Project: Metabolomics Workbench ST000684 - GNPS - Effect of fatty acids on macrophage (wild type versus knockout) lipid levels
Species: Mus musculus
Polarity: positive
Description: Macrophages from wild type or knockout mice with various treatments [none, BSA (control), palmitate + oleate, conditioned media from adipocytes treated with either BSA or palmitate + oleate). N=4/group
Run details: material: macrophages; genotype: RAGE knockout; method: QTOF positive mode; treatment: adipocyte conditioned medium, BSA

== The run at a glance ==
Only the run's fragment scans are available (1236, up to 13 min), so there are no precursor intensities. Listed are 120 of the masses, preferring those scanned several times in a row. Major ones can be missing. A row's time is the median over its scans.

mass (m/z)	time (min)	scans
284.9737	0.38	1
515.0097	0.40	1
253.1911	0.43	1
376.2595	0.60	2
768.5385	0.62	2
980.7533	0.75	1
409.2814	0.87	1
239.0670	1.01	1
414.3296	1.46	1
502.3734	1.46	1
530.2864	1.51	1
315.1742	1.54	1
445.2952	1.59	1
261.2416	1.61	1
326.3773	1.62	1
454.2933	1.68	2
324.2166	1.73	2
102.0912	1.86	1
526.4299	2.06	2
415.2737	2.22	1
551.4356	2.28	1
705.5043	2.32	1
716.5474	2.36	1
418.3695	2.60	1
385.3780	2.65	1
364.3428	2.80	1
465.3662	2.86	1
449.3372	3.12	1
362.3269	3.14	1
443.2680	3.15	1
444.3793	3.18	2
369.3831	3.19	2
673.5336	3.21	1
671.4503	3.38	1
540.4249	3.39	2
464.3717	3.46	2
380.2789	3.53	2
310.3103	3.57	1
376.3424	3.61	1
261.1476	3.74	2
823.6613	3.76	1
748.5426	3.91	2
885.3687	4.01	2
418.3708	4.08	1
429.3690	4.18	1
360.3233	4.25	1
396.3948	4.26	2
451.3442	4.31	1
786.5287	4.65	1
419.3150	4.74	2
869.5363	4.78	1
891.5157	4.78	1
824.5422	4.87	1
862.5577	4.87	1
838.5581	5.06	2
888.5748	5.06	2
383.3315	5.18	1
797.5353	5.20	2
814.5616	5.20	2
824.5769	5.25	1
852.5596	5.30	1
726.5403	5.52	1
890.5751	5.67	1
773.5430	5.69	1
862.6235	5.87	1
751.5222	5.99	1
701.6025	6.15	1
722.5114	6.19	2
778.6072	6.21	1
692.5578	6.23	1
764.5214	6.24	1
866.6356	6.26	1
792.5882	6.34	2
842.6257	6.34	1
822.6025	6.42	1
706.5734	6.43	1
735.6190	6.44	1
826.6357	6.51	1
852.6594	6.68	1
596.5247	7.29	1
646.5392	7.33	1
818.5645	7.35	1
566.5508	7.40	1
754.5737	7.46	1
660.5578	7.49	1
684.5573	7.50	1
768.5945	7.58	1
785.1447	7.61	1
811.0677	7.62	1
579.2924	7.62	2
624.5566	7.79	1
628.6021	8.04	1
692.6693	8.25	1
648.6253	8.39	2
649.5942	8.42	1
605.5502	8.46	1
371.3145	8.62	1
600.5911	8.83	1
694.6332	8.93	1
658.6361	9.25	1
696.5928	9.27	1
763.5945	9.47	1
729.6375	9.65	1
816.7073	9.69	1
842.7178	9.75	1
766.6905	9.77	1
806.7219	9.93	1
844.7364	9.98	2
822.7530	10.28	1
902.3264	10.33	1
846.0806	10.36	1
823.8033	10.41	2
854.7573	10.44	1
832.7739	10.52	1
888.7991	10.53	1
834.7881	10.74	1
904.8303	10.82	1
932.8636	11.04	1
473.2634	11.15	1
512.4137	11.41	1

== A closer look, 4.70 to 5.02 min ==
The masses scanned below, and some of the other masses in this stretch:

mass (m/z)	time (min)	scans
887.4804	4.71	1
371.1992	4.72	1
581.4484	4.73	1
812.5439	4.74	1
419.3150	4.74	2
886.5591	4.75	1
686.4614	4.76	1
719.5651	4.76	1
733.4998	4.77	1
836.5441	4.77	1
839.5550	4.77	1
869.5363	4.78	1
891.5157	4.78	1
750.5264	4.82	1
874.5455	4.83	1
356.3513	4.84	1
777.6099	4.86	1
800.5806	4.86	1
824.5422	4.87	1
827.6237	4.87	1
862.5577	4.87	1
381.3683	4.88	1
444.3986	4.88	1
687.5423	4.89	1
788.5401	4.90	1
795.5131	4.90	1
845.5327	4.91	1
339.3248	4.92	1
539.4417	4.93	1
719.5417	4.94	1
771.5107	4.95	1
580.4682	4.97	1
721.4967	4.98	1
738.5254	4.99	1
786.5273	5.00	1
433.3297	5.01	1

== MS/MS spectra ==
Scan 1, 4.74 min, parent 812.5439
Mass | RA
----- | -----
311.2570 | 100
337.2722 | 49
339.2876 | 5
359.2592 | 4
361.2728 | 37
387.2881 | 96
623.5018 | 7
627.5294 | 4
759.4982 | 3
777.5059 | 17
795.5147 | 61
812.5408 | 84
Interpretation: Tentative composition C44H79NO10P+.
Peak formulas, by exact mass: 311.2570 = C19H35O3+ | 337.2722 = C21H37O3+ | 339.2876 = C21H39O3+ | 361.2728 = C23H37O3+ | 387.2881 = C25H39O3+ | 777.5059 = C44H74O9P+ | 795.5147 = C44H76O10P+ | 812.5408 = precursor

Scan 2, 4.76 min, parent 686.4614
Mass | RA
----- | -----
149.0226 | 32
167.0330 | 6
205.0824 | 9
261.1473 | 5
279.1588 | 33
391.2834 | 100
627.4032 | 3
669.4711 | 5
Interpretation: Tentative composition C40H64NO8+. This ion alone may not settle the call.
Peak formulas, by exact mass: 149.0226 = C8H5O3+ | 167.0330 = C8H7O4+ | 261.1473 = C16H21O3+ | 279.1588 = C16H23O4+ | 391.2834 = C24H39O4+

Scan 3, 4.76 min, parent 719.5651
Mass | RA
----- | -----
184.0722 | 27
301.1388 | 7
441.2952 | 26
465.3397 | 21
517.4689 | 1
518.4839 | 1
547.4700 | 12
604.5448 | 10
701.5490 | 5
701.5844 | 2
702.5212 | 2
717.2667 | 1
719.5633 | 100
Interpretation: Ion C39H80N2O7P+, likely [M+H]+ of C39H79N2O7P; structure open. This scan alone may not settle the call.
Peak formulas, by exact mass: 184.0722 = C5H15NO4P+ | 441.2952 = C21H46O7P+ | 719.5633 = precursor

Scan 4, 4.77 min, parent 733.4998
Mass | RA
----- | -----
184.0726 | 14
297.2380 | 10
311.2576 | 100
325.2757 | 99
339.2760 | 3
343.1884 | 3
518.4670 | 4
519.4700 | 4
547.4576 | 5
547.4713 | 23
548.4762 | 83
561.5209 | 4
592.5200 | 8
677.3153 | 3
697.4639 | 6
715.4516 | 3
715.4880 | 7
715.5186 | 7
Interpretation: Ion C39H74O10P+, likely [M+H]+ of C39H73O10P; structure open.
Peak formulas, by exact mass: 311.2576 = C19H35O3+ | 547.4576 = C31H63O7+ | 547.4713 = C35H63O4+ | 548.4762 = C35H64O4+• | 715.4880 = C39H72O9P+

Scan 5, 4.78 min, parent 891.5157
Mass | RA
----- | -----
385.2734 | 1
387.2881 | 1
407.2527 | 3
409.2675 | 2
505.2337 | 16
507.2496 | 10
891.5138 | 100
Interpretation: Tentative composition C50H77NaO10P+.
Peak formulas, by exact mass: 385.2734 = C25H37O3+ | 891.5138 = precursor

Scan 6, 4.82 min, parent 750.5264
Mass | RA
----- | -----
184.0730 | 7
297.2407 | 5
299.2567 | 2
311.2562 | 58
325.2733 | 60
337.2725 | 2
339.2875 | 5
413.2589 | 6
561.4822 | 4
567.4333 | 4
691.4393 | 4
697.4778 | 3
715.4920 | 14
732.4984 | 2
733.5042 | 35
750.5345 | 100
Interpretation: Elutes with scan 4, and together they fit one molecule, C39H73O10P, as [M+H]+ there and [M+NH4]+ here. From this scan alone: Ranked ion formulas (unconfirmed): C39H77NO10P+, score 0.45. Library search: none.

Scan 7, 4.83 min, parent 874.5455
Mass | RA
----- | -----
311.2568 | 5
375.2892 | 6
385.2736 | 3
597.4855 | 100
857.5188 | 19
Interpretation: Lipid: PI 36:5 (C45H77O13P, [M+NH4]+).
Peak formulas, by exact mass: 311.2568 = C19H35O3+ | 375.2892 = C24H39O3+ | 857.5188 = C45H78O13P+

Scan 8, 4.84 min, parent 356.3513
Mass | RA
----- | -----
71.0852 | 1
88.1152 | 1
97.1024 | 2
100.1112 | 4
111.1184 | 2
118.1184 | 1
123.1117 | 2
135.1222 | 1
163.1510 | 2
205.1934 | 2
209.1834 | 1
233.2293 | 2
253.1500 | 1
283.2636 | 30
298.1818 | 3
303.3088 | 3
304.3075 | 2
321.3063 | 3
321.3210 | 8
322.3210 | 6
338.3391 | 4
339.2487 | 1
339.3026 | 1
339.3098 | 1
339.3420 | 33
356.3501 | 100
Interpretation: Ion formula C22H46NO2+; adduct and structure open.
Structure candidates for C22H45NO2 [M+H]+, most likely first: 2-(diethylamino)ethyl hexadecanoate, CCCCCCCCCCCCCCCC(=O)OCCN(CC)CC 0.16 | 2-(2-hydroxybutan-2-yl)octadecanamide, CCCCCCCCCCCCCCCCC(C(N)=O)C(C)(O)CC 0.05 | none of these 0.79
Peak formulas, by exact mass: 100.1112 = C6H14N+ | 283.2636 = C18H35O2+ | 338.3391 = C22H44NO+ | 356.3501 = precursor

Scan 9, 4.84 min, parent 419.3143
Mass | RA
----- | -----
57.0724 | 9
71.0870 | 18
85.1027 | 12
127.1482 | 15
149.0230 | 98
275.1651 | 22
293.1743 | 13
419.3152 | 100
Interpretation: Likely Diisononyl phthalate, CC(C)CCCCCCOC(=O)c1ccccc1C(=O)OCCCCCCC(C)C or a close isomer (C26H42O4, [M+H]+). Likely class: Benzene and substituted derivatives.
Peak formulas, by exact mass: 127.1482 = C9H19+ | 149.0230 = C8H5O3+ | 275.1651 = C17H23O3+ | 293.1743 = C17H25O4+ | 419.3152 = precursor

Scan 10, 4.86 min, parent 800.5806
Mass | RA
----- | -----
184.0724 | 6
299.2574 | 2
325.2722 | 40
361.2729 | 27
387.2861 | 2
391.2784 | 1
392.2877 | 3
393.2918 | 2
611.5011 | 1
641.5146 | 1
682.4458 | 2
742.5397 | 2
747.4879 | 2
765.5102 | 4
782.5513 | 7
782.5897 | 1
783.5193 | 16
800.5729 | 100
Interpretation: Tentative composition C42H84NNaO9P+. This ion alone may not settle the call.
Peak formulas, by exact mass: 299.2574 = C18H35O3+ | 361.2729 = C23H37O3+ | 800.5729 = precursor

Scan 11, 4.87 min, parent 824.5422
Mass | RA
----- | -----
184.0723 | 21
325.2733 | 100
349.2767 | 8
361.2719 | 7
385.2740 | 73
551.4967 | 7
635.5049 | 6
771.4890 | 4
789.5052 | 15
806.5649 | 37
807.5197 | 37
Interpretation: Ion C45H79NO10P+, likely [M+H]+ of C45H78NO10P; structure open. Likely class: Glycerophospholipids.
Peak formulas, by exact mass: 184.0723 = C5H15NO4P+ | 325.2733 = C20H37O3+ | 361.2719 = C23H37O3+ | 385.2740 = C25H37O3+ | 789.5052 = C45H74O9P+ | 807.5197 = C45H76O10P+

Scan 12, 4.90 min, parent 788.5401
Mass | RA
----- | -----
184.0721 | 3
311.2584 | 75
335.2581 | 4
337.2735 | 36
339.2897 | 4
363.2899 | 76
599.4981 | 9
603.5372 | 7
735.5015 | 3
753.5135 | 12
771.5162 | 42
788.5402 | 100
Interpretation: Ion C42H79NO10P+, likely [M+NH4]+ of C42H75O10P; structure open.
Peak formulas, by exact mass: 311.2584 = C19H35O3+ | 335.2581 = C21H35O3+ | 337.2735 = C21H37O3+ | 339.2897 = C21H39O3+ | 363.2899 = C23H39O3+ | 599.4981 = C39H67O4+ | 603.5372 = C39H71O4+ | 771.5162 = C42H76O10P+ | 788.5402 = precursor

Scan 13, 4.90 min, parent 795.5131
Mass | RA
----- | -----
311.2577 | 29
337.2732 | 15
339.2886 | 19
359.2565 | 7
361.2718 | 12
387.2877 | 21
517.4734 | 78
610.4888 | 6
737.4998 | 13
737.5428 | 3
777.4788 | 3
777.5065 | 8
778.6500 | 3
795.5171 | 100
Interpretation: Ion C44H76O10P+, likely [M+H]+ of C44H75O10P; structure open. Likely class: Glycerophospholipids.
Peak formulas, by exact mass: 311.2577 = C19H35O3+ | 337.2732 = C21H37O3+ | 339.2886 = C21H39O3+ | 359.2565 = C23H35O3+ | 361.2718 = C23H37O3+ | 387.2877 = C25H39O3+ | 777.5065 = C44H74O9P+ | 795.5171 = precursor

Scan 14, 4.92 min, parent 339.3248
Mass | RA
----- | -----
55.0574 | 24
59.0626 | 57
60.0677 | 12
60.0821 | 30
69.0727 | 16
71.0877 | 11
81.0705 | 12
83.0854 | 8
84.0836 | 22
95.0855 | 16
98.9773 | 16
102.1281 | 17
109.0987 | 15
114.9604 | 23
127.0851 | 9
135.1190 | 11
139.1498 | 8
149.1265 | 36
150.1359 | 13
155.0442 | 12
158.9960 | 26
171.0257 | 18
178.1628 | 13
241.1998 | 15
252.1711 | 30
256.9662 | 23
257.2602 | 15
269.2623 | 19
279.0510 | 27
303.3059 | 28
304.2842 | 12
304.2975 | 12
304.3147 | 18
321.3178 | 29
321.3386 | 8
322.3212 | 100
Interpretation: Ion formula C22H43O2+; adduct and structure open.

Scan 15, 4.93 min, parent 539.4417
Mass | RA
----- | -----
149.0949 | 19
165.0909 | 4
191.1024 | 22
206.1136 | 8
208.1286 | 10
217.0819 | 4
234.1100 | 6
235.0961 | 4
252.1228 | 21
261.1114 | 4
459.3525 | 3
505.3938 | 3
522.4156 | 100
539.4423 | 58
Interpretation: Tentative composition C31H59N2O5+.
Peak formulas, by exact mass: 149.0949 = C10H13O+ | 191.1024 = C7H15N2O4+ | 252.1228 = C13H18NO4+ | 522.4156 = C31H56NO5+ | 539.4423 = precursor

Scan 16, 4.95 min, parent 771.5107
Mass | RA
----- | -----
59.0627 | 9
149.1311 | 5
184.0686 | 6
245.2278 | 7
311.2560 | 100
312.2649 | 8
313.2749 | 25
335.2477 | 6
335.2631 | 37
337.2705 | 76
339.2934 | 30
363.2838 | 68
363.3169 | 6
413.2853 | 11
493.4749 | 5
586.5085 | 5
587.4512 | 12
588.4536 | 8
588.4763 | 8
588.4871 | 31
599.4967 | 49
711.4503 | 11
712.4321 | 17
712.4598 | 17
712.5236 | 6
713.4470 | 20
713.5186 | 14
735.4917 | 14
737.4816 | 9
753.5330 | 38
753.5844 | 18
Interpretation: Appears at about the same time as scan 12, and the two masses fit one molecule, C42H75O10P, as [M+NH4]+ there and [M+H]+ here. The ion is then C42H76O10P+.

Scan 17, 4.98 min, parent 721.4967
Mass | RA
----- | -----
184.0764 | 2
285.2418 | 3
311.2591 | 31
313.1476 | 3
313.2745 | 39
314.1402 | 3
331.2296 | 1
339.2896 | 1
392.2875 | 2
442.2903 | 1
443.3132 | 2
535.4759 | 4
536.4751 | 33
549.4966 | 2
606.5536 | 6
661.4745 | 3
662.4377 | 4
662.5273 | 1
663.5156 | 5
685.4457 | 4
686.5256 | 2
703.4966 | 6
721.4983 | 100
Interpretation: Tentative composition C38H74O10P+. This scan alone may not settle the call.
Peak formulas, by exact mass: 285.2418 = C17H33O3+ | 311.2591 = C19H35O3+ | 313.2745 = C19H37O3+ | 549.4966 = C32H70O4P+ | 661.4745 = C36H70O8P+ | 721.4983 = precursor

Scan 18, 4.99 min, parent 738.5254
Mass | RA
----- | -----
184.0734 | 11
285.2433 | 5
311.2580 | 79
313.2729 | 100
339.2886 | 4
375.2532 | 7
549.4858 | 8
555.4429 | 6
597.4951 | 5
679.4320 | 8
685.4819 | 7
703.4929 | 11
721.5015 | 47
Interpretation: Tentative composition C38H77NO10P+.
Peak formulas, by exact mass: 184.0734 = C5H15NO4P+ | 285.2433 = C17H33O3+ | 311.2580 = C19H35O3+ | 313.2729 = C19H37O3+ | 375.2532 = C23H35O4+ | 549.4858 = C35H65O4+ | 555.4429 = C36H59O4+ | 685.4819 = C38H70O8P+ | 703.4929 = C38H72O9P+ | 721.5015 = C38H74O10P+

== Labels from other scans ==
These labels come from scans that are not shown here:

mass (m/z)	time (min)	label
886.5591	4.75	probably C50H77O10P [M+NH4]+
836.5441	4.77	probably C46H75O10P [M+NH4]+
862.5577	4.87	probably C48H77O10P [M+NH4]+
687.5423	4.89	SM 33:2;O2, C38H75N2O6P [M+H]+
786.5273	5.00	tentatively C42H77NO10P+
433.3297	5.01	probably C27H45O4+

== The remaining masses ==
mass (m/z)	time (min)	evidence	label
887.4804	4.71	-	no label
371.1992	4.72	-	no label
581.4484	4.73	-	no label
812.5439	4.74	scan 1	tentatively C44H79NO10P+
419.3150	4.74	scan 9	likely Diisononyl phthalate or an isomer, C26H42O4 [M+H]+, usually a lab contaminant
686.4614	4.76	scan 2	tentatively C40H64NO8+
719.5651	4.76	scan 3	probably C39H79N2O7P [M+H]+
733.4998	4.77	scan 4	probably C39H73O10P [M+H]+
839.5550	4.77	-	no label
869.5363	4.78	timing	probably [M+H]+ of the molecule that gives 886.5591 (C50H77O10P)
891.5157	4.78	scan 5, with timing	probably [M+Na]+ of the molecule that gives 886.5591 (C50H77O10P)
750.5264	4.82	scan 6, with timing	probably [M+NH4]+ of the molecule that gives 733.4998 (C39H73O10P)
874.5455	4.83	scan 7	PI 36:5, C45H77O13P [M+NH4]+
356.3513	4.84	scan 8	C22H46NO2+
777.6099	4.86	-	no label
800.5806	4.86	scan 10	tentatively C42H84NNaO9P+
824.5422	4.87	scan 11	probably C45H78NO10P [M+H]+
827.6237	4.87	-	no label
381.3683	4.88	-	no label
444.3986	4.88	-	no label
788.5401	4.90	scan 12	probably C42H75O10P [M+NH4]+
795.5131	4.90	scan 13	probably C44H75O10P [M+H]+
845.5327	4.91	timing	probably [M+H]+ of the molecule that gives 862.5577 (C48H77O10P)
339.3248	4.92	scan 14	probably C22H43O2+
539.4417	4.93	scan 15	tentatively C31H59N2O5+
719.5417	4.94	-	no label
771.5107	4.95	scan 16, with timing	probably [M+H]+ of the molecule that gives 788.5401 (C42H75O10P)
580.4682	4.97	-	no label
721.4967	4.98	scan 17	tentatively C38H74O10P+
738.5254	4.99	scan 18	tentatively C38H77NO10P+

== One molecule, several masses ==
- At 4.75 min, 3 masses probably come from one molecule, C50H77O10P: 886.5591 [M+NH4]+, 869.5363 [M+H]+ and 891.5157 [M+Na]+.
- At 4.77 min, 2 masses probably come from one molecule, C39H73O10P: 733.4998 [M+H]+ and 750.5264 [M+NH4]+.
- At 4.87 min, 2 masses probably come from one molecule, C48H77O10P: 862.5577 [M+NH4]+ and 845.5327 [M+H]+.
- At 4.90 min, 2 masses probably come from one molecule, C42H75O10P: 788.5401 [M+NH4]+ and 771.5107 [M+H]+.